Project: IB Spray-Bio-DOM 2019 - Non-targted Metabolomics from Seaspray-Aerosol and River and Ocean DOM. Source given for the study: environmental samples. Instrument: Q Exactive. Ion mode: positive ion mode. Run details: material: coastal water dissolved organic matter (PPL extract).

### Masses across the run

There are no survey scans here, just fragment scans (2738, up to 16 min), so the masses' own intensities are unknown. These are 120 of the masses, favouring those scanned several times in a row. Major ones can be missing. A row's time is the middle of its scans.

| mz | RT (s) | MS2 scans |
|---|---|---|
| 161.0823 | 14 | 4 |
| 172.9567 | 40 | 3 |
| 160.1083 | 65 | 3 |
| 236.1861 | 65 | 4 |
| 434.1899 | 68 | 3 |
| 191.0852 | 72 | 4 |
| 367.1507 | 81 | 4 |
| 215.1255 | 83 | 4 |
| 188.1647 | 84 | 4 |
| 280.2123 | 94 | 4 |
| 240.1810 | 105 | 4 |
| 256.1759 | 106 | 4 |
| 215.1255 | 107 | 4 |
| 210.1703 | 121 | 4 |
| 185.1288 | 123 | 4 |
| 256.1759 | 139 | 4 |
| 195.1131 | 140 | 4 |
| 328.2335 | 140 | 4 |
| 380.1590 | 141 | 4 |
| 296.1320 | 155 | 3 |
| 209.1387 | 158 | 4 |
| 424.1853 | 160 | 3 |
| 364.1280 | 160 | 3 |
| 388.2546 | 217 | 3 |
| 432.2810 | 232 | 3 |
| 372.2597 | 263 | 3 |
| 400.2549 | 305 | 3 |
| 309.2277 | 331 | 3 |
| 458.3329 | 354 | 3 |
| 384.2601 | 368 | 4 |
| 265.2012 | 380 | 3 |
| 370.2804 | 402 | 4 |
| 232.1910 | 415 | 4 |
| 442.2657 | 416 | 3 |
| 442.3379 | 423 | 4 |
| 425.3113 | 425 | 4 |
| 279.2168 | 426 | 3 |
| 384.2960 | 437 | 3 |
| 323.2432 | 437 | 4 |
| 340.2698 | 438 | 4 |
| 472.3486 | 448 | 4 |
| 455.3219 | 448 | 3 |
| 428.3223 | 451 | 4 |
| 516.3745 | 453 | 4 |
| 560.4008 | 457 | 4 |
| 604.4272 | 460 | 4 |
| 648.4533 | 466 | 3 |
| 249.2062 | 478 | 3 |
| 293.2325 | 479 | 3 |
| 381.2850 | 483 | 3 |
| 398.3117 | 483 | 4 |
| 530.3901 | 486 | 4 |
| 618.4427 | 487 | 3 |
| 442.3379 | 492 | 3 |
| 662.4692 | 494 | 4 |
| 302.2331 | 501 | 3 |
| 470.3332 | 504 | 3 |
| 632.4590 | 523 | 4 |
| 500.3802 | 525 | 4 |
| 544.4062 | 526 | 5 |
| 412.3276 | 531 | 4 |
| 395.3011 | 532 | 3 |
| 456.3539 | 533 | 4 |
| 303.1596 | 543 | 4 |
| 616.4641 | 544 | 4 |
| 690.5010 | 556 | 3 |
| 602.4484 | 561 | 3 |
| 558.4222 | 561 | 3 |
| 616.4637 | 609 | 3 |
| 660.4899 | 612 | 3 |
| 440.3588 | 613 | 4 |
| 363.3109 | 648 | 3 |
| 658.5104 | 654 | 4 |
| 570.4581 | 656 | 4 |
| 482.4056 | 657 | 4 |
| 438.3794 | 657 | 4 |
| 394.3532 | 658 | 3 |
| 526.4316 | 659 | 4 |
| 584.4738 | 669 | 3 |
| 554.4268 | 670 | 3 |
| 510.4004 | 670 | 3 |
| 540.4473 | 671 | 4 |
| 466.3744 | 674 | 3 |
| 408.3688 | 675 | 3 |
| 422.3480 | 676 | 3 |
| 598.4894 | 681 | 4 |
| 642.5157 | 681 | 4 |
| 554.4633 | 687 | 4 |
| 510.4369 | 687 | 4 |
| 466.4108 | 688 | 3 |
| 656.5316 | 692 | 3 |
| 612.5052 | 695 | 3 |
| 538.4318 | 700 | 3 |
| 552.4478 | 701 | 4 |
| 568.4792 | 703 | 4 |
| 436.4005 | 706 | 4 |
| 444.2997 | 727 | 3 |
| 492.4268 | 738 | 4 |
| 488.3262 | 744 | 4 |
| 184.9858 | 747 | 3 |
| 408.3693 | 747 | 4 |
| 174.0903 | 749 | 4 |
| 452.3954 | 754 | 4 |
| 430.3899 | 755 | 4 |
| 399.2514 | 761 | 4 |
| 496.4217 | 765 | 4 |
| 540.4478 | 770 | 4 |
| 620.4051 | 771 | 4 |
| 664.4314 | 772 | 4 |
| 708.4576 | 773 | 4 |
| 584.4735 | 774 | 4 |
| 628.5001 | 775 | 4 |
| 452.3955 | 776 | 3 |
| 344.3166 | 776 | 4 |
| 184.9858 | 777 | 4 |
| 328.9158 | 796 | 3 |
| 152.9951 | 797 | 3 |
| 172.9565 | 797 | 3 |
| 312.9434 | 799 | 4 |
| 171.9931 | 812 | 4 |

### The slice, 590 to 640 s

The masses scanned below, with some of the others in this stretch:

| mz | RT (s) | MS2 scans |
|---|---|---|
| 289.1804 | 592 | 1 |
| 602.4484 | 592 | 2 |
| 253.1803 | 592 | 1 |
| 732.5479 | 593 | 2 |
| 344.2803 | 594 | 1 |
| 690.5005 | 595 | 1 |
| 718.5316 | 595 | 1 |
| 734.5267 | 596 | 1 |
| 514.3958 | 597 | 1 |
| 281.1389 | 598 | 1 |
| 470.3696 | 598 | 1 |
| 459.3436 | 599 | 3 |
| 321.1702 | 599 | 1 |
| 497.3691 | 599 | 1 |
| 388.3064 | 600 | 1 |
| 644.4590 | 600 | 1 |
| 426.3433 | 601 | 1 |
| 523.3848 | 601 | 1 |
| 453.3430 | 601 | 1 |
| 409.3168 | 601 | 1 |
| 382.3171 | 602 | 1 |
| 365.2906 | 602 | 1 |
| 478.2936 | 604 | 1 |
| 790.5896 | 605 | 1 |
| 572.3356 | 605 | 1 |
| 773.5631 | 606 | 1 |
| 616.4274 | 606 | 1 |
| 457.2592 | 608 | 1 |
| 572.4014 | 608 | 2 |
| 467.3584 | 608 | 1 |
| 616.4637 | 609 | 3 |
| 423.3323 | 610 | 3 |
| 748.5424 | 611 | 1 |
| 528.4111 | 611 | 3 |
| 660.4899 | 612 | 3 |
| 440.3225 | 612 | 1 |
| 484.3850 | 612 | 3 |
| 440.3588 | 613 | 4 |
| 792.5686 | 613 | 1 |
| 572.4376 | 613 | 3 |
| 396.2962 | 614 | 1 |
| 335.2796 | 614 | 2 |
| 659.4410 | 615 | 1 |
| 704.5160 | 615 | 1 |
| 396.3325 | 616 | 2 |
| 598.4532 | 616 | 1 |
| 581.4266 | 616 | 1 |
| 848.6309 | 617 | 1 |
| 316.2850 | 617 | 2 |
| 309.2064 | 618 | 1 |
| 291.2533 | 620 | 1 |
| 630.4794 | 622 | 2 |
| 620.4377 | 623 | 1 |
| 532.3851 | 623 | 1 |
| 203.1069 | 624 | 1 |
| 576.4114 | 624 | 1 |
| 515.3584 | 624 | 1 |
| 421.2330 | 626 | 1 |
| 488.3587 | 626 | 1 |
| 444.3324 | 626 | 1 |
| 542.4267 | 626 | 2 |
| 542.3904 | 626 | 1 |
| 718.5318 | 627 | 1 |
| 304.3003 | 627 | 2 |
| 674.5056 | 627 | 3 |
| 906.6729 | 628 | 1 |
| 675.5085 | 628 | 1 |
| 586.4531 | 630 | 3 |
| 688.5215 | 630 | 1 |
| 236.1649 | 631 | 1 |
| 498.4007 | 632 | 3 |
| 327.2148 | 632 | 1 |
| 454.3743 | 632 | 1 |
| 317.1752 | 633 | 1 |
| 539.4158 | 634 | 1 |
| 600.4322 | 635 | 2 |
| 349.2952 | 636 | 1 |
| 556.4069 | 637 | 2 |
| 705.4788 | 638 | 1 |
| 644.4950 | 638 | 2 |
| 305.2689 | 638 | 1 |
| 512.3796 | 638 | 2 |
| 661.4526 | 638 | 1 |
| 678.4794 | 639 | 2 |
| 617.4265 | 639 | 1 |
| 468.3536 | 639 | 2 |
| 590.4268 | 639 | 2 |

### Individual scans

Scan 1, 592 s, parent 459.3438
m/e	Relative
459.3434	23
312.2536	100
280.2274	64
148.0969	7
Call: Tentative composition C24H47N2O6+.
Assigned peaks:
  148.0969 C6H14NO3+
  280.2274 C17H30NO2+
  312.2536 C18H34NO3+
  459.3434 C24H47N2O6+ (precursor)

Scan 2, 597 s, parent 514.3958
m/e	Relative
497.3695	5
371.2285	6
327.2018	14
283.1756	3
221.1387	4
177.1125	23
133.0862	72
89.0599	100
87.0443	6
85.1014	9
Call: [M+NH4]+ of C25H52O9; best candidate, uncertain: CCCCCCCCCOCCOCCOCCOCCOCCOCCOCCOCCO. Likely class: Organooxygen compounds.
Ranked candidates for C25H52O9 [M+NH4]+:
  0.64 CCCCCCCCCOCCOCCOCCOCCOCCOCCOCCOCCO
  0.36 none of these
Assigned peaks:
  85.1014 C6H13+
  87.0443 C4H7O2+
  89.0599 C4H9O2+
  177.1125 C8H17O4+
  221.1387 C10H21O5+
  327.2018 C14H31O8+
  371.2285 C16H35O9+
  497.3695 C25H53O9+ loss of NH3

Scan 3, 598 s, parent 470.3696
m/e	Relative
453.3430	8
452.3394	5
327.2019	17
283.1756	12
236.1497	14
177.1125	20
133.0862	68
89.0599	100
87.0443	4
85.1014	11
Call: [M+NH4]+ of C23H48O8; best candidate, uncertain: CCCCCCCCCOCCOCCOCCOCCOCCOCCOCCO. Likely class: Organooxygen compounds.
Ranked candidates for C23H48O8 [M+NH4]+:
  0.61 CCCCCCCCCOCCOCCOCCOCCOCCOCCOCCO
  0.39 none of these
Assigned peaks:
  85.1014 C6H13+
  87.0443 C4H7O2+
  89.0599 C4H9O2+
  177.1125 C8H17O4+
  236.1497 C10H22NO5+
  283.1756 C12H27O7+
  327.2019 C14H31O8+
  453.3430 C23H49O8+ loss of NH3

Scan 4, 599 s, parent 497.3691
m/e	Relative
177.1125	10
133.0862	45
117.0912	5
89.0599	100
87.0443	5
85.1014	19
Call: Appears at about the same time as scan 2, and the two masses fit one molecule, C25H52O9, as [M+NH4]+ there and [M+H]+ here. That would make the ion C25H53O9+.
Assigned peaks:
  85.1014 C6H13+
  87.0443 C4H7O2+
  89.0599 C4H9O2+
  117.0912 C6H13O2+
  177.1125 C8H17O4+

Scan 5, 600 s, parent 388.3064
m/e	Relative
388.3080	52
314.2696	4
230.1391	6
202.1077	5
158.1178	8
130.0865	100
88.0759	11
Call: Tentative composition C21H42NO5+.
Assigned peaks:
  88.0759 C4H10NO+
  130.0865 C6H12NO2+
  158.1178 C8H16NO2+
  202.1077 C9H16NO4+
  230.1391 C11H20NO4+
  388.3080 C21H42NO5+ (precursor)

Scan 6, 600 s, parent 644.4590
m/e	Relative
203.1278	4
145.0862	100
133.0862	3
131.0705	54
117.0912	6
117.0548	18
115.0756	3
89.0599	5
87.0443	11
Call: Likely formula C31H62O12 ([M+NH4]+, ion C31H66NO12+).
Assigned peaks:
  87.0443 C4H7O2+
  89.0599 C4H9O2+
  117.0548 C5H9O3+
  117.0912 C6H13O2+
  131.0705 C6H11O3+
  145.0862 C7H13O3+

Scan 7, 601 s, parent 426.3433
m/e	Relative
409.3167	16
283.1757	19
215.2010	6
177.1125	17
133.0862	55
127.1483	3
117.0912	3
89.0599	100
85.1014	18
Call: [M+NH4]+ of C21H44O7; best candidate, uncertain: CCCCCCCCCOCCOCCOCCOCCOCCOCCO. Likely class: Organooxygen compounds.
Ranked candidates for C21H44O7 [M+NH4]+:
  0.66 CCCCCCCCCOCCOCCOCCOCCOCCOCCO
  0.34 none of these
Assigned peaks:
  85.1014 C6H13+
  89.0599 C4H9O2+
  177.1125 C8H17O4+
  215.2010 C13H27O2+
  283.1757 C12H27O7+
  409.3167 C21H45O7+ loss of NH3

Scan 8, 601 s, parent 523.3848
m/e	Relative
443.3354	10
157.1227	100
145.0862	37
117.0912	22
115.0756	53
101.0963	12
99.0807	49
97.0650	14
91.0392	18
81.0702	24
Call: The ion is C27H55O9+. Another ion of the same compound would help confirm this.
Assigned peaks:
  81.0702 C6H9+
  91.0392 C3H7O3+
  97.0650 C6H9O+
  99.0807 C6H11O+
  101.0963 C6H13O+
  115.0756 C6H11O2+
  117.0912 C6H13O2+
  145.0862 C7H13O3+
  157.1227 C9H17O2+

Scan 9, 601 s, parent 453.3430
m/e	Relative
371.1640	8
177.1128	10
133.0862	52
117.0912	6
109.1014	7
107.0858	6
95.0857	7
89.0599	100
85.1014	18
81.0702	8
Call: Appears at about the same time as scan 3, and the two masses fit one molecule, C23H48O8, as [M+NH4]+ there and [M+H]+ here. That would make the ion C23H49O8+.
Ranked candidates for C23H48O8 [M+H]+:
  0.37 CCCCCCCCCOCCOCCOCCOCCOCCOCCOCCO
  0.63 none of these
Assigned peaks:
  81.0702 C6H9+
  85.1014 C6H13+
  89.0599 C4H9O2+
  95.0857 C7H11+
  107.0858 C8H11+
  109.1014 C8H13+
  117.0912 C6H13O2+
  177.1128 C8H17O4+

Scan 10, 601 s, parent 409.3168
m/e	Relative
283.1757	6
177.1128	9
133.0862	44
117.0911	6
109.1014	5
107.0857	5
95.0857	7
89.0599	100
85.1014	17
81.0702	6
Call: Comes out with scan 7, and together they fit one molecule, C21H44O7, as [M+NH4]+ there and [M+H]+ here. That would make the ion C21H45O7+.
Ranked candidates for C21H44O7 [M+H]+:
  0.37 CCCCCCCCCOCCOCCOCCOCCOCCOCCO
  0.63 none of these
Assigned peaks:
  81.0702 C6H9+
  85.1014 C6H13+
  89.0599 C4H9O2+
  95.0857 C7H11+
  107.0857 C8H11+
  109.1014 C8H13+
  117.0911 C6H13O2+
  177.1128 C8H17O4+
  283.1757 C12H27O7+

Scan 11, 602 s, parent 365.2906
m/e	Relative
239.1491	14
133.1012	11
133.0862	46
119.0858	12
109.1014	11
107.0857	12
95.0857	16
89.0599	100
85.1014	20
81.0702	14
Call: Likely formula C19H40O6 ([M+H]+, ion C19H41O6+). This scan alone may not settle the call.
Assigned peaks:
  81.0702 C6H9+
  85.1014 C6H13+
  89.0599 C4H9O2+
  95.0857 C7H11+
  107.0857 C8H11+
  109.1014 C8H13+
  119.0858 C9H11+
  239.1491 C10H23O6+

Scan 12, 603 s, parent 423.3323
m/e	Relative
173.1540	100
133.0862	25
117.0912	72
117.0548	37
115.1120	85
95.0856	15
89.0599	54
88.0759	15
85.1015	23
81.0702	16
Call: Likely formula C22H46O7 ([M+H]+, ion C22H47O7+).
Ranked candidates for C22H46O7 [M+H]+:
  0.10 CCCCOCC(C)OCC(C)OCC(C)OCC(C)OCC(C)OCC(C)O
  0.07 CC(C)COC(C)COC(C)COC(C)COC(C)COC(C)COC(C)CO
  0.06 CCCCOC(C)COC(C)COC(C)COC(C)COC(C)COC(C)CO
  0.77 none of these
Assigned peaks:
  81.0702 C6H9+
  85.1015 C6H13+
  89.0599 C4H9O2+
  95.0856 C7H11+
  115.1120 C7H15O+
  117.0548 C5H9O3+
  117.0912 C6H13O2+
  173.1540 C10H21O2+

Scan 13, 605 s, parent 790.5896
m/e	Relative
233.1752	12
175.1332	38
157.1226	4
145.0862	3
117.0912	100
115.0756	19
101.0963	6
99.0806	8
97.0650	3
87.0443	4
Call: Likely CC(O)COC(C)COC(C)COC(C)COC(C)COC(C)COC(C)COC(C)COC(C)COC(C)COC(C)COC(C)COC(C)CO (C39H80O14, [M+NH4]+). Likely class: Organooxygen compounds.
Ranked candidates for C39H80O14 [M+NH4]+:
  0.76 CC(O)COC(C)COC(C)COC(C)COC(C)COC(C)COC(C)COC(C)COC(C)COC(C)COC(C)COC(C)COC(C)CO
  0.24 none of these
Assigned peaks:
  87.0443 C4H7O2+
  99.0806 C6H11O+
  101.0963 C6H13O+
  115.0756 C6H11O2+
  117.0912 C6H13O2+
  175.1332 C9H19O3+
  233.1752 C12H25O4+

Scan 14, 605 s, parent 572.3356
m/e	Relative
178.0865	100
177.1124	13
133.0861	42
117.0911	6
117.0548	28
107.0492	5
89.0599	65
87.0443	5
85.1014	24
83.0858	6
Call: Ranked ion formulas (unconfirmed): C29H51NO8P+, score 0.53. Top candidate: [M+H]+ of C29H50NO8P. If C29H51NO8P+: fragment formulas: 178.0865 C10H12NO2+, 117.0911 C6H13O2+, 117.0548 C5H9O3+, 107.0492 C7H7O+, 87.0443 C4H7O2+, 85.1014 C6H13+, 83.0858 C6H11+.

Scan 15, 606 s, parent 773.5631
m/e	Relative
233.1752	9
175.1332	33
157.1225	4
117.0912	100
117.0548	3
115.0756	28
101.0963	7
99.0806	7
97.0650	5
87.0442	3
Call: Appears at about the same time as scan 13, and the two masses fit one molecule, C39H80O14, as [M+NH4]+ there and [M+H]+ here. [M+H]+ of C39H80O14; best candidate, uncertain: CC(O)COC(C)COC(C)COC(C)COC(C)COC(C)COC(C)COC(C)COC(C)COC(C)COC(C)COC(C)COC(C)CO. Likely class: Organooxygen compounds.
Ranked candidates for C39H80O14 [M+H]+:
  0.65 CC(O)COC(C)COC(C)COC(C)COC(C)COC(C)COC(C)COC(C)COC(C)COC(C)COC(C)COC(C)COC(C)CO
  0.35 none of these
Assigned peaks:
  97.0650 C6H9O+
  99.0806 C6H11O+
  101.0963 C6H13O+
  115.0756 C6H11O2+
  117.0912 C6H13O2+
  157.1225 C9H17O2+
  175.1332 C9H19O3+
  233.1752 C12H25O4+

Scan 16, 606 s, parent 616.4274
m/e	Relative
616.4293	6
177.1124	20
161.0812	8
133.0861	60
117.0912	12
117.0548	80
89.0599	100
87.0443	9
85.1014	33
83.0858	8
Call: Tentative composition C29H62NO12+. This spectrum alone may not be enough to confirm it.
Assigned peaks:
  83.0858 C6H11+
  85.1014 C6H13+
  87.0443 C4H7O2+
  89.0599 C4H9O2+
  117.0548 C5H9O3+
  117.0912 C6H13O2+
  161.0812 C7H13O4+
  177.1124 C8H17O4+
  616.4293 C29H62NO12+ (precursor)

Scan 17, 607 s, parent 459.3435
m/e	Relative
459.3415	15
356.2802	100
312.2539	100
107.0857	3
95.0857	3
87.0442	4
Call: Tentative composition C24H47N2O6+.
Assigned peaks:
  312.2539 C18H34NO3+
  356.2802 C20H38NO4+
  459.3415 C24H47N2O6+ (precursor)

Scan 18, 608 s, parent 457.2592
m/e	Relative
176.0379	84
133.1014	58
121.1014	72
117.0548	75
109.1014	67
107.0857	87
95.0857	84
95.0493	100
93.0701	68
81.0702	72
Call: The ion is C27H37O6+.
Assigned peaks:
  81.0702 C6H9+
  93.0701 C7H9+
  95.0493 C6H7O+
  95.0857 C7H11+
  107.0857 C8H11+
  109.1014 C8H13+
  117.0548 C5H9O3+
  121.1014 C9H13+

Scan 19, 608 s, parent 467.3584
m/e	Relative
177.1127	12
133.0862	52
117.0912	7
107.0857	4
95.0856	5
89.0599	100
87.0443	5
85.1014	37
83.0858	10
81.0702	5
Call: The ion is C24H51O8+. Likely class: Organooxygen compounds.
Assigned peaks:
  81.0702 C6H9+
  83.0858 C6H11+
  85.1014 C6H13+
  87.0443 C4H7O2+
  89.0599 C4H9O2+
  95.0856 C7H11+
  117.0912 C6H13O2+
  177.1127 C8H17O4+

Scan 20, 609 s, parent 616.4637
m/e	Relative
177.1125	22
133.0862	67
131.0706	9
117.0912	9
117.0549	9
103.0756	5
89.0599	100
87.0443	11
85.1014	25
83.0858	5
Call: Tentatively CCCCCCCCCCOCCOCCOCCOCCOCCOCCOCCOCCOCCOCCO or a related isomer (C30H62O11, [M+NH4]+). Likely class: Organooxygen compounds.
Assigned peaks:
  83.0858 C6H11+
  85.1014 C6H13+
  87.0443 C4H7O2+
  89.0599 C4H9O2+
  103.0756 C5H11O2+
  117.0549 C5H9O3+
  117.0912 C6H13O2+
  131.0706 C6H11O3+
  177.1125 C8H17O4+

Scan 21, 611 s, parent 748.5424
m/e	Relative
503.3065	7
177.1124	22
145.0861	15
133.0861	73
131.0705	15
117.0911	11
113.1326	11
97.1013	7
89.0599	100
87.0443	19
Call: Tentatively CCCCCCCCCCOCCOCCOCCOCCOCCOCCOCCOCCOCCOCCOCCOCCOCCO or a related isomer (C36H74O14, [M+NH4]+). Likely class: Organooxygen compounds.
Assigned peaks:
  87.0443 C4H7O2+
  89.0599 C4H9O2+
  97.1013 C7H13+
  113.1326 C8H17+
  117.0911 C6H13O2+
  131.0705 C6H11O3+
  145.0861 C7H13O3+
  177.1124 C8H17O4+
  503.3065 C22H47O12+

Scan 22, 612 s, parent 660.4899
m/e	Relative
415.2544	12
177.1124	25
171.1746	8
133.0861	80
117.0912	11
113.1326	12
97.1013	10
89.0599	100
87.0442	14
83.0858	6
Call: Tentatively CCCCCCCCCCOCCOCCOCCOCCOCCOCCOCCOCCOCCOCCOCCO or a related isomer (C32H66O12, [M+NH4]+). Likely class: Organooxygen compounds.
Assigned peaks:
  83.0858 C6H11+
  87.0442 C4H7O2+
  89.0599 C4H9O2+
  97.1013 C7H13+
  113.1326 C8H17+
  117.0912 C6H13O2+
  171.1746 C11H23O+
  177.1124 C8H17O4+
  415.2544 C18H39O10+

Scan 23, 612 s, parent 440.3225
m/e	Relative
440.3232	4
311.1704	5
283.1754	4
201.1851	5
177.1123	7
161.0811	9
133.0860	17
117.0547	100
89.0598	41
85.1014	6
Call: Tentatively CCCCCCCCOCCOCCOCCOCCOCCOCC(=O)OC or a related isomer (C21H42O8, [M+NH4]+). Likely class: Carboxylic acids and derivatives.
Ranked candidates for C21H42O8 [M+NH4]+:
  0.34 CCCCCCCCOCCOCCOCCOCCOCCOCC(=O)OC
  0.66 none of these
Assigned peaks:
  85.1014 C6H13+
  89.0598 C4H9O2+
  117.0547 C5H9O3+
  161.0811 C7H13O4+
  177.1123 C8H17O4+
  201.1851 C12H25O2+
  311.1704 C13H27O8+
  440.3232 C21H46NO8+ (precursor)

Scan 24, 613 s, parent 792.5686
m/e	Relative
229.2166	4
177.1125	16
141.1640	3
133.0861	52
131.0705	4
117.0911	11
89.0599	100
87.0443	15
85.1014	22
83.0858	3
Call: Tentatively CCCCCCCCCCOCCOCCOCCOCCOCCOCCOCCOCCOCCOCCOCCOCCOCCOCCO or a related isomer (C38H78O15, [M+NH4]+). Likely class: Organooxygen compounds.
Assigned peaks:
  85.1014 C6H13+
  87.0443 C4H7O2+
  89.0599 C4H9O2+
  117.0911 C6H13O2+
  131.0705 C6H11O3+
  177.1125 C8H17O4+

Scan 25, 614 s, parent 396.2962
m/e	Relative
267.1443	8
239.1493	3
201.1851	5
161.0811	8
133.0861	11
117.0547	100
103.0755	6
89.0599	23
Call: Tentatively CCCCCCCCOCCOCCOCCOCCOCC(=O)OC or a related isomer (C19H38O7, [M+NH4]+). Likely class: Carboxylic acids and derivatives.
Ranked candidates for C19H38O7 [M+NH4]+:
  0.35 CCCCCCCCOCCOCCOCCOCCOCC(=O)OC
  0.65 none of these
Assigned peaks:
  89.0599 C4H9O2+
  103.0755 C5H11O2+
  117.0547 C5H9O3+
  161.0811 C7H13O4+
  201.1851 C12H25O2+
  267.1443 C11H23O7+

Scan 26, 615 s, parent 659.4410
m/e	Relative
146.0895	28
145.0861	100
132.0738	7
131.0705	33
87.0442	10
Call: Tentative composition C31H64NO13+. What was isolated is the M+1 isotope of that ion.

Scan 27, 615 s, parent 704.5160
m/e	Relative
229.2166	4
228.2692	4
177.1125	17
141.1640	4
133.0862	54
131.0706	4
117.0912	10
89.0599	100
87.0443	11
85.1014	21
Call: Tentatively CCCCCCCCCCOCCOCCOCCOCCOCCOCCOCCOCCOCCOCCOCCOCCO or a related isomer (C34H70O13, [M+NH4]+). Likely class: Organooxygen compounds.
Assigned peaks:
  85.1014 C6H13+
  87.0443 C4H7O2+
  89.0599 C4H9O2+
  117.0912 C6H13O2+
  131.0706 C6H11O3+
  177.1125 C8H17O4+

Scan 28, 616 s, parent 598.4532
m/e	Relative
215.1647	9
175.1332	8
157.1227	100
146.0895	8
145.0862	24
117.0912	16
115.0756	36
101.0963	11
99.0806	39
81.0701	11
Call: Likely formula C30H60O10 ([M+NH4]+, ion C30H64NO10+). Likely class: Organooxygen compounds.
Ranked candidates for C30H60O10 [M+NH4]+:
  0.16 C=CCOCC(C)OCC(C)OCC(C)OCC(C)OCC(C)OCC(C)OCC(C)OCC(C)OCC(C)O (in silico)
  0.04 C=CCOC(C)COC(C)COC(C)COC(C)COC(C)COC(C)COC(C)COC(C)COC(C)CO (in silico)
  0.03 1,5,9,13,17,21,25,29,33,37-decaoxacyclotetracontane, C1COCCCOCCCOCCCOCCCOCCCOCCCOCCCOCCCOCCCOC1
  0.77 none of these
Assigned peaks:
  81.0701 C6H9+
  99.0806 C6H11O+
  101.0963 C6H13O+
  115.0756 C6H11O2+
  117.0912 C6H13O2+
  145.0862 C7H13O3+
  157.1227 C9H17O2+
  175.1332 C9H19O3+
  215.1647 C12H23O3+

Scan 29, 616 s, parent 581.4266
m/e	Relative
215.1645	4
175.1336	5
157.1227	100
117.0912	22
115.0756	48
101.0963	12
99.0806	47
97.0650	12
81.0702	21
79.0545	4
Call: Comes out with scan 28, and together they fit one molecule, C30H60O10, as [M+NH4]+ there and [M+H]+ here. That would make the ion C30H61O10+.
Assigned peaks:
  81.0702 C6H9+
  97.0650 C6H9O+
  99.0806 C6H11O+
  101.0963 C6H13O+
  115.0756 C6H11O2+
  117.0912 C6H13O2+
  157.1227 C9H17O2+
  175.1336 C9H19O3+
  215.1645 C12H23O3+

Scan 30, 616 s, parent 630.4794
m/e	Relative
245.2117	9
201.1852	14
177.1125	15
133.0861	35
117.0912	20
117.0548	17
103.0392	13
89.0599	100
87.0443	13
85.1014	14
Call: Likely formula C31H64O11 ([M+NH4]+, ion C31H68NO11+). Likely class: Organooxygen compounds.
Assigned peaks:
  85.1014 C6H13+
  87.0443 C4H7O2+
  89.0599 C4H9O2+
  103.0392 C4H7O3+
  117.0548 C5H9O3+
  117.0912 C6H13O2+
  177.1125 C8H17O4+
  201.1852 C12H25O2+
  245.2117 C14H29O3+

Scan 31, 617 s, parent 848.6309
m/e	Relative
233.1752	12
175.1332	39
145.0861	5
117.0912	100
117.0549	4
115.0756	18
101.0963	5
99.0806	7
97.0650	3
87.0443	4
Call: Likely CC(O)COC(C)COC(C)COC(C)COC(C)COC(C)COC(C)COC(C)COC(C)COC(C)COC(C)COC(C)COC(C)COC(C)CO (C42H86O15, [M+NH4]+). Likely class: Organooxygen compounds.
Ranked candidates for C42H86O15 [M+NH4]+:
  0.78 CC(O)COC(C)COC(C)COC(C)COC(C)COC(C)COC(C)COC(C)COC(C)COC(C)COC(C)COC(C)COC(C)COC(C)CO
  0.22 none of these
Assigned peaks:
  87.0443 C4H7O2+
  99.0806 C6H11O+
  101.0963 C6H13O+
  115.0756 C6H11O2+
  117.0912 C6H13O2+
  145.0861 C7H13O3+
  175.1332 C9H19O3+
  233.1752 C12H25O4+

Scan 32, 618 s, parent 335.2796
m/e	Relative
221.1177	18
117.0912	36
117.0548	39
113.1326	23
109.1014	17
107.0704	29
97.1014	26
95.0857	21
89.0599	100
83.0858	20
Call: Likely formula C18H38O5 ([M+H]+, ion C18H39O5+).
Assigned peaks:
  83.0858 C6H11+
  95.0857 C7H11+
  97.1014 C7H13+
  107.0704 C4H11O3+
  109.1014 C8H13+
  113.1326 C8H17+
  117.0548 C5H9O3+
  117.0912 C6H13O2+

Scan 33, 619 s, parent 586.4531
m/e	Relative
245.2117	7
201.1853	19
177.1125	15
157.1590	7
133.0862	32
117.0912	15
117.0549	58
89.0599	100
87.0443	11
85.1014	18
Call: Tentatively CCCCCCCCOCCOCCOCCOCCOCCOCCOCCOCCOCCOC(C)C or a related isomer (C29H60O10, [M+NH4]+). Likely class: Organooxygen compounds.
Ranked candidates for C29H60O10 [M+NH4]+:
  0.11 CCCCCCCCOCCOCCOCCOCCOCCOCCOCCOCCOCCOC(C)C
  0.89 none of these
Assigned peaks:
  85.1014 C6H13+
  87.0443 C4H7O2+
  89.0599 C4H9O2+
  117.0549 C5H9O3+
  117.0912 C6H13O2+
  157.1590 C10H21O+
  177.1125 C8H17O4+
  201.1853 C12H25O2+
  245.2117 C14H29O3+

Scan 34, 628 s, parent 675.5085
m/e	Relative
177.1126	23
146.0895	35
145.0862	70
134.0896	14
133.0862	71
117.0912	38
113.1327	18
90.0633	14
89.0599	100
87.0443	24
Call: Likely formula C33H68O12 ([M+NH4]+, ion C33H72NO12+). What was isolated is the M+1 isotope of that ion.

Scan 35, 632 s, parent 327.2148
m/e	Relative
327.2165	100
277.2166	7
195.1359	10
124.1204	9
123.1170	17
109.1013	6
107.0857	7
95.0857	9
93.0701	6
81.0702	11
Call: Likely formula C16H32O5 ([M+Na]+, ion C16H32NaO5+). Another ion of the same compound would help confirm this.
Assigned peaks:
  81.0702 C6H9+
  93.0701 C7H9+
  95.0857 C7H11+
  107.0857 C8H11+
  109.1013 C8H13+
  123.1170 C9H15+
  195.1359 C10H20NaO2+
  327.2165 C16H32NaO5+ (precursor)

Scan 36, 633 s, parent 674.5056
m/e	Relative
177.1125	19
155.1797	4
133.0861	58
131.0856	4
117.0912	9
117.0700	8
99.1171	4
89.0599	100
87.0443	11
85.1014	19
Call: Tentatively CCCCCCCCCCCOCCOCCOCCOCCOCCOCCOCCOCCOCCOCCOCCO or a related isomer (C33H68O12, [M+NH4]+). Likely class: Organooxygen compounds.
Assigned peaks:
  85.1014 C6H13+
  87.0443 C4H7O2+
  89.0599 C4H9O2+
  117.0700 C9H9+
  117.0912 C6H13O2+
  177.1125 C8H17O4+

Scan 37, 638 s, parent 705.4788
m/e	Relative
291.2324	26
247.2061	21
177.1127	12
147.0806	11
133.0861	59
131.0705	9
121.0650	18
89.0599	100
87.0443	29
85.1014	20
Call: Tentatively CCCCCCCCCc1ccc(OCCOCCOCCOCCOCCOCCOCCOCCOCCOCCOCCO)cc1 or a related isomer (C37H68O12, [M+H]+). Likely class: Phenol ethers.
Ranked candidates for C37H68O12 [M+H]+:
  0.38 CCCCCCCCCc1ccc(OCCOCCOCCOCCOCCOCCOCCOCCOCCOCCOCCO)cc1
  0.04 CCCCCCC(C)(C)c1ccc(OCCOCCOCCOCCOCCOCCOCCOCCOCCOCCOCCO)cc1
  0.03 CCC(C)CCC(CC)c1ccc(OCCOCCOCCOCCOCCOCCOCCOCCOCCOCCOCCO)cc1
  0.55 none of these
Assigned peaks:
  85.1014 C6H13+
  87.0443 C4H7O2+
  89.0599 C4H9O2+
  121.0650 C8H9O+
  131.0705 C6H11O3+
  147.0806 C10H11O+
  177.1127 C8H17O4+
  247.2061 C17H27O+
  291.2324 C19H31O2+

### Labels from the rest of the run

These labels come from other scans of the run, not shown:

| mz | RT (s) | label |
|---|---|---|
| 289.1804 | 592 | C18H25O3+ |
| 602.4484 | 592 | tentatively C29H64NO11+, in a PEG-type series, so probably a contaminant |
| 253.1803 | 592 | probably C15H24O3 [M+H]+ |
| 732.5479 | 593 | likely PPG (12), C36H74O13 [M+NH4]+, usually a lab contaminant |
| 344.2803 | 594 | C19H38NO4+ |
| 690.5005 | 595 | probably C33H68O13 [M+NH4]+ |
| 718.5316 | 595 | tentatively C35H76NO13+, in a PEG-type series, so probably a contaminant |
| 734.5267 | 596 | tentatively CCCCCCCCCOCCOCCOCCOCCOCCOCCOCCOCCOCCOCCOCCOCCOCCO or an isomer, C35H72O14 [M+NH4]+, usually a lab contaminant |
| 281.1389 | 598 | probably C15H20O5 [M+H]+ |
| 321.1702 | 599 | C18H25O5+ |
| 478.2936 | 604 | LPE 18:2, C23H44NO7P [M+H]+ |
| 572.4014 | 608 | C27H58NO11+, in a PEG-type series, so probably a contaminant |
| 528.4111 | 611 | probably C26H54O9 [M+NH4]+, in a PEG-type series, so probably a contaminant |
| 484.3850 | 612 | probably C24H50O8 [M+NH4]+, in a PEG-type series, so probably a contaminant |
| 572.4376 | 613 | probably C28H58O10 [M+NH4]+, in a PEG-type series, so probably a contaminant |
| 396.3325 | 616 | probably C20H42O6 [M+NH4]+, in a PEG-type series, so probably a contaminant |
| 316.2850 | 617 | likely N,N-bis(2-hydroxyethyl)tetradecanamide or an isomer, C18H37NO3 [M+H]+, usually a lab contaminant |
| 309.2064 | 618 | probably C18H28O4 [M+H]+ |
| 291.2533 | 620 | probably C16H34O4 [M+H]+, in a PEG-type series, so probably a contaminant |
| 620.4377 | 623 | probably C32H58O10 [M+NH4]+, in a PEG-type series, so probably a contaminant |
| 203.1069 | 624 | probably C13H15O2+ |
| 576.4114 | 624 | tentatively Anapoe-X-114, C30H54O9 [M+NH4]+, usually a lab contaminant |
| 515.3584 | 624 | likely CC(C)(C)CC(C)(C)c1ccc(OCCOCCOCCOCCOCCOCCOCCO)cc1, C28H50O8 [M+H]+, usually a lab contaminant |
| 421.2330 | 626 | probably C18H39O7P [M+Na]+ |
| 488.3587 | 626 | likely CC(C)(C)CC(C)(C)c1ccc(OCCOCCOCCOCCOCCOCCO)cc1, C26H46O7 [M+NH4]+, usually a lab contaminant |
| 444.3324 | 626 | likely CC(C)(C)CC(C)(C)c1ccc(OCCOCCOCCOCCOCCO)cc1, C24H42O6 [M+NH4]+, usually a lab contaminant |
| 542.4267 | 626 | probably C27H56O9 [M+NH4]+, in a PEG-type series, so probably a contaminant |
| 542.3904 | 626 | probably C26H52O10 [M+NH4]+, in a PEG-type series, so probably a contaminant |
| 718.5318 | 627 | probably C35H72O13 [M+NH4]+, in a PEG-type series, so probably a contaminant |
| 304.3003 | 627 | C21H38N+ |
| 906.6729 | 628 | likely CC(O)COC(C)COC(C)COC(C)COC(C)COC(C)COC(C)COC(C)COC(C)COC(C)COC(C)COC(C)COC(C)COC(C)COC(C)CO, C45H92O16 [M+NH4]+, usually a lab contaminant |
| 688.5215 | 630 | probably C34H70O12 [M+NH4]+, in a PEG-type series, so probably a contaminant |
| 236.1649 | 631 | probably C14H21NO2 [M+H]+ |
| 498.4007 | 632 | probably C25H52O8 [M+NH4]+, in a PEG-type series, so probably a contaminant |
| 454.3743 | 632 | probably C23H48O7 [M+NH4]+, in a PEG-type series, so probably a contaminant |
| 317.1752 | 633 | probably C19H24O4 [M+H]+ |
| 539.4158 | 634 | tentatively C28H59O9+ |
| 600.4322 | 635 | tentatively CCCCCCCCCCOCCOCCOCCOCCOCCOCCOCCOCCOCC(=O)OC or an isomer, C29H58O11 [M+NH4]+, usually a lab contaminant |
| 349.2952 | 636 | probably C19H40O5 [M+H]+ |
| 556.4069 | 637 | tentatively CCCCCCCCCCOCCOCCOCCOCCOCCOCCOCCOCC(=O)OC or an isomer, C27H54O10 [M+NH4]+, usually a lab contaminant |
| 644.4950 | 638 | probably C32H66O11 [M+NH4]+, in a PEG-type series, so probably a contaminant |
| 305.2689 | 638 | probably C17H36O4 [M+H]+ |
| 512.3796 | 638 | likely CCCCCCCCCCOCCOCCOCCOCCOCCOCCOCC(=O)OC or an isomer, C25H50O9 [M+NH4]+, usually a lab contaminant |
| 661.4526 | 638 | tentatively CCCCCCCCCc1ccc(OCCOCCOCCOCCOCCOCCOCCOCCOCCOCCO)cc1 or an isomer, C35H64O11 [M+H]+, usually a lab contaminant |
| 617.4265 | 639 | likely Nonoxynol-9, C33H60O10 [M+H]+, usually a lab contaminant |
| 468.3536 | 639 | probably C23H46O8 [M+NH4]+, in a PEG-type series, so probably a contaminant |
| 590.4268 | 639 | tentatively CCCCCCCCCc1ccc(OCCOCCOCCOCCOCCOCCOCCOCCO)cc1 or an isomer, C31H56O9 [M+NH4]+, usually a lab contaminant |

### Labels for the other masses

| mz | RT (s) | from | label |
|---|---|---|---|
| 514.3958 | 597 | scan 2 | tentatively CCCCCCCCCOCCOCCOCCOCCOCCOCCOCCOCCO, C25H52O9 [M+NH4]+, usually a lab contaminant |
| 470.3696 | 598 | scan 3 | tentatively CCCCCCCCCOCCOCCOCCOCCOCCOCCOCCO, C23H48O8 [M+NH4]+, usually a lab contaminant |
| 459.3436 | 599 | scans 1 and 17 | tentatively C24H47N2O6+ |
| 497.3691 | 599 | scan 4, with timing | probably [M+H]+ of the molecule that gives 514.3958 (tentatively CCCCCCCCCOCCOCCOCCOCCOCCOCCOCCOCCO), usually a lab contaminant |
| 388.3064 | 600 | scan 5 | tentatively C21H42NO5+ |
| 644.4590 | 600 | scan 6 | probably C31H62O12 [M+NH4]+ |
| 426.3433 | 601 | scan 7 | tentatively CCCCCCCCCOCCOCCOCCOCCOCCOCCO, C21H44O7 [M+NH4]+, usually a lab contaminant |
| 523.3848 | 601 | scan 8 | probably C27H55O9+ |
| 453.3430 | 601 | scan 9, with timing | probably [M+H]+ of the molecule that gives 470.3696 (tentatively CCCCCCCCCOCCOCCOCCOCCOCCOCCOCCO), usually a lab contaminant |
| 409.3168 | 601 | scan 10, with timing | probably [M+H]+ of the molecule that gives 426.3433 (tentatively CCCCCCCCCOCCOCCOCCOCCOCCOCCO), usually a lab contaminant |
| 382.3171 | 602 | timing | probably [M+NH4]+ of the molecule that gives 365.2906 (C19H40O6), in a PEG-type series, so probably a contaminant |
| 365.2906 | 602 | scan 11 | probably C19H40O6 [M+H]+, in a PEG-type series, so probably a contaminant |
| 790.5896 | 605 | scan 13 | likely CC(O)COC(C)COC(C)COC(C)COC(C)COC(C)COC(C)COC(C)COC(C)COC(C)COC(C)COC(C)COC(C)CO, C39H80O14 [M+NH4]+, usually a lab contaminant |
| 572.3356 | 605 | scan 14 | no label |
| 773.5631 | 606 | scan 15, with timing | probably [M+H]+ of the molecule that gives 790.5896 (C39H80O14), usually a lab contaminant |
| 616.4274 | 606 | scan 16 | tentatively C29H62NO12+, in a PEG-type series, so probably a contaminant |
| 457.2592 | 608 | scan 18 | C27H37O6+ |
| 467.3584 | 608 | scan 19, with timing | probably [M+H]+ of the molecule that gives 484.3850 (C24H50O8), in a PEG-type series, so probably a contaminant |
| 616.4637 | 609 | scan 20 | tentatively CCCCCCCCCCOCCOCCOCCOCCOCCOCCOCCOCCOCCOCCO or an isomer, C30H62O11 [M+NH4]+, usually a lab contaminant |
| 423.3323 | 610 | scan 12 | probably C22H46O7 [M+H]+, in a PEG-type series, so probably a contaminant |
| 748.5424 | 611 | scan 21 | tentatively CCCCCCCCCCOCCOCCOCCOCCOCCOCCOCCOCCOCCOCCOCCOCCOCCO or an isomer, C36H74O14 [M+NH4]+, usually a lab contaminant |
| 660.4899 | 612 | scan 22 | tentatively CCCCCCCCCCOCCOCCOCCOCCOCCOCCOCCOCCOCCOCCOCCO or an isomer, C32H66O12 [M+NH4]+, usually a lab contaminant |
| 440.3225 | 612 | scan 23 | tentatively CCCCCCCCOCCOCCOCCOCCOCCOCC(=O)OC or an isomer, C21H42O8 [M+NH4]+, usually a lab contaminant |
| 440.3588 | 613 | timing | probably [M+NH4]+ of the molecule that gives 423.3323 (C22H46O7), in a PEG-type series, so probably a contaminant |
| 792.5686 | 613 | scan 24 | tentatively CCCCCCCCCCOCCOCCOCCOCCOCCOCCOCCOCCOCCOCCOCCOCCOCCOCCO or an isomer, C38H78O15 [M+NH4]+, usually a lab contaminant |
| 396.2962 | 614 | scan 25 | tentatively CCCCCCCCOCCOCCOCCOCCOCC(=O)OC or an isomer, C19H38O7 [M+NH4]+, usually a lab contaminant |
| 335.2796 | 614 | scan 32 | probably C18H38O5 [M+H]+, in a PEG-type series, so probably a contaminant |
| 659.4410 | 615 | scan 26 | perhaps an isotope peak of C31H64NO13+ |
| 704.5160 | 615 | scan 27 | tentatively CCCCCCCCCCOCCOCCOCCOCCOCCOCCOCCOCCOCCOCCOCCOCCO or an isomer, C34H70O13 [M+NH4]+, usually a lab contaminant |
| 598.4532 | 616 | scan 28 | probably C30H60O10 [M+NH4]+ |
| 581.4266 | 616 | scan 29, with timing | probably [M+H]+ of the molecule that gives 598.4532 (C30H60O10) |
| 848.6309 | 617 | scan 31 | likely CC(O)COC(C)COC(C)COC(C)COC(C)COC(C)COC(C)COC(C)COC(C)COC(C)COC(C)COC(C)COC(C)COC(C)CO, C42H86O15 [M+NH4]+, usually a lab contaminant |
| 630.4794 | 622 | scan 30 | probably C31H64O11 [M+NH4]+, in a PEG-type series, so probably a contaminant |
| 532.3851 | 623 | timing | probably [M+NH4]+ of the molecule that gives 515.3584 (C28H50O8), usually a lab contaminant |
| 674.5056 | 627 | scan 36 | tentatively CCCCCCCCCCCOCCOCCOCCOCCOCCOCCOCCOCCOCCOCCOCCO or an isomer, C33H68O12 [M+NH4]+, usually a lab contaminant |
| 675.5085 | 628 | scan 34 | perhaps an isotope peak of C33H72NO12+ |
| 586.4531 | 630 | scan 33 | tentatively CCCCCCCCOCCOCCOCCOCCOCCOCCOCCOCCOCCOC(C)C or an isomer, C29H60O10 [M+NH4]+, usually a lab contaminant |
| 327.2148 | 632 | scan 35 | probably C16H32O5 [M+Na]+ |
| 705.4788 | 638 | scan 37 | tentatively CCCCCCCCCc1ccc(OCCOCCOCCOCCOCCOCCOCCOCCOCCOCCOCCO)cc1 or an isomer, C37H68O12 [M+H]+, usually a lab contaminant |
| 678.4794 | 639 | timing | probably [M+NH4]+ of the molecule that gives 661.4526 (C35H64O11), usually a lab contaminant |

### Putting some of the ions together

- At 597 s, 2 masses probably come from one molecule, tentatively CCCCCCCCCOCCOCCOCCOCCOCCOCCOCCOCCO (C25H52O9), usually a lab contaminant: 514.3958 [M+NH4]+ and 497.3691 [M+H]+.
- At 598 s, 2 masses probably come from one molecule, tentatively CCCCCCCCCOCCOCCOCCOCCOCCOCCOCCO (C23H48O8), usually a lab contaminant: 470.3696 [M+NH4]+ and 453.3430 [M+H]+.
- At 601 s, 2 masses probably come from one molecule, tentatively CCCCCCCCCOCCOCCOCCOCCOCCOCCO (C21H44O7), usually a lab contaminant: 426.3433 [M+NH4]+ and 409.3168 [M+H]+.
- At 602 s, 2 masses probably come from one molecule, C19H40O6, in a PEG-type series, so probably a contaminant: 365.2906 [M+H]+ and 382.3171 [M+NH4]+.
- At 605 s, 2 masses probably come from one molecule, likely CC(O)COC(C)COC(C)COC(C)COC(C)COC(C)COC(C)COC(C)COC(C)COC(C)COC(C)COC(C)COC(C)CO (C39H80O14), usually a lab contaminant: 790.5896 [M+NH4]+ and 773.5631 [M+H]+.
- At 610 s, 2 masses probably come from one molecule, C22H46O7, in a PEG-type series, so probably a contaminant: 423.3323 [M+H]+ and 440.3588 [M+NH4]+.
- At 612 s, 2 masses probably come from one molecule, C24H50O8, in a PEG-type series, so probably a contaminant: 484.3850 [M+NH4]+ and 467.3584 [M+H]+.
- At 616 s, 2 masses probably come from one molecule, C30H60O10: 598.4532 [M+NH4]+ and 581.4266 [M+H]+.
- At 624 s, 2 masses probably come from one molecule, likely CC(C)(C)CC(C)(C)c1ccc(OCCOCCOCCOCCOCCOCCOCCO)cc1 (C28H50O8), usually a lab contaminant: 515.3584 [M+H]+ and 532.3851 [M+NH4]+.
- At 638 s, 2 masses probably come from one molecule, tentatively CCCCCCCCCc1ccc(OCCOCCOCCOCCOCCOCCOCCOCCOCCOCCO)cc1 or an isomer (C35H64O11), usually a lab contaminant: 661.4526 [M+H]+ and 678.4794 [M+NH4]+.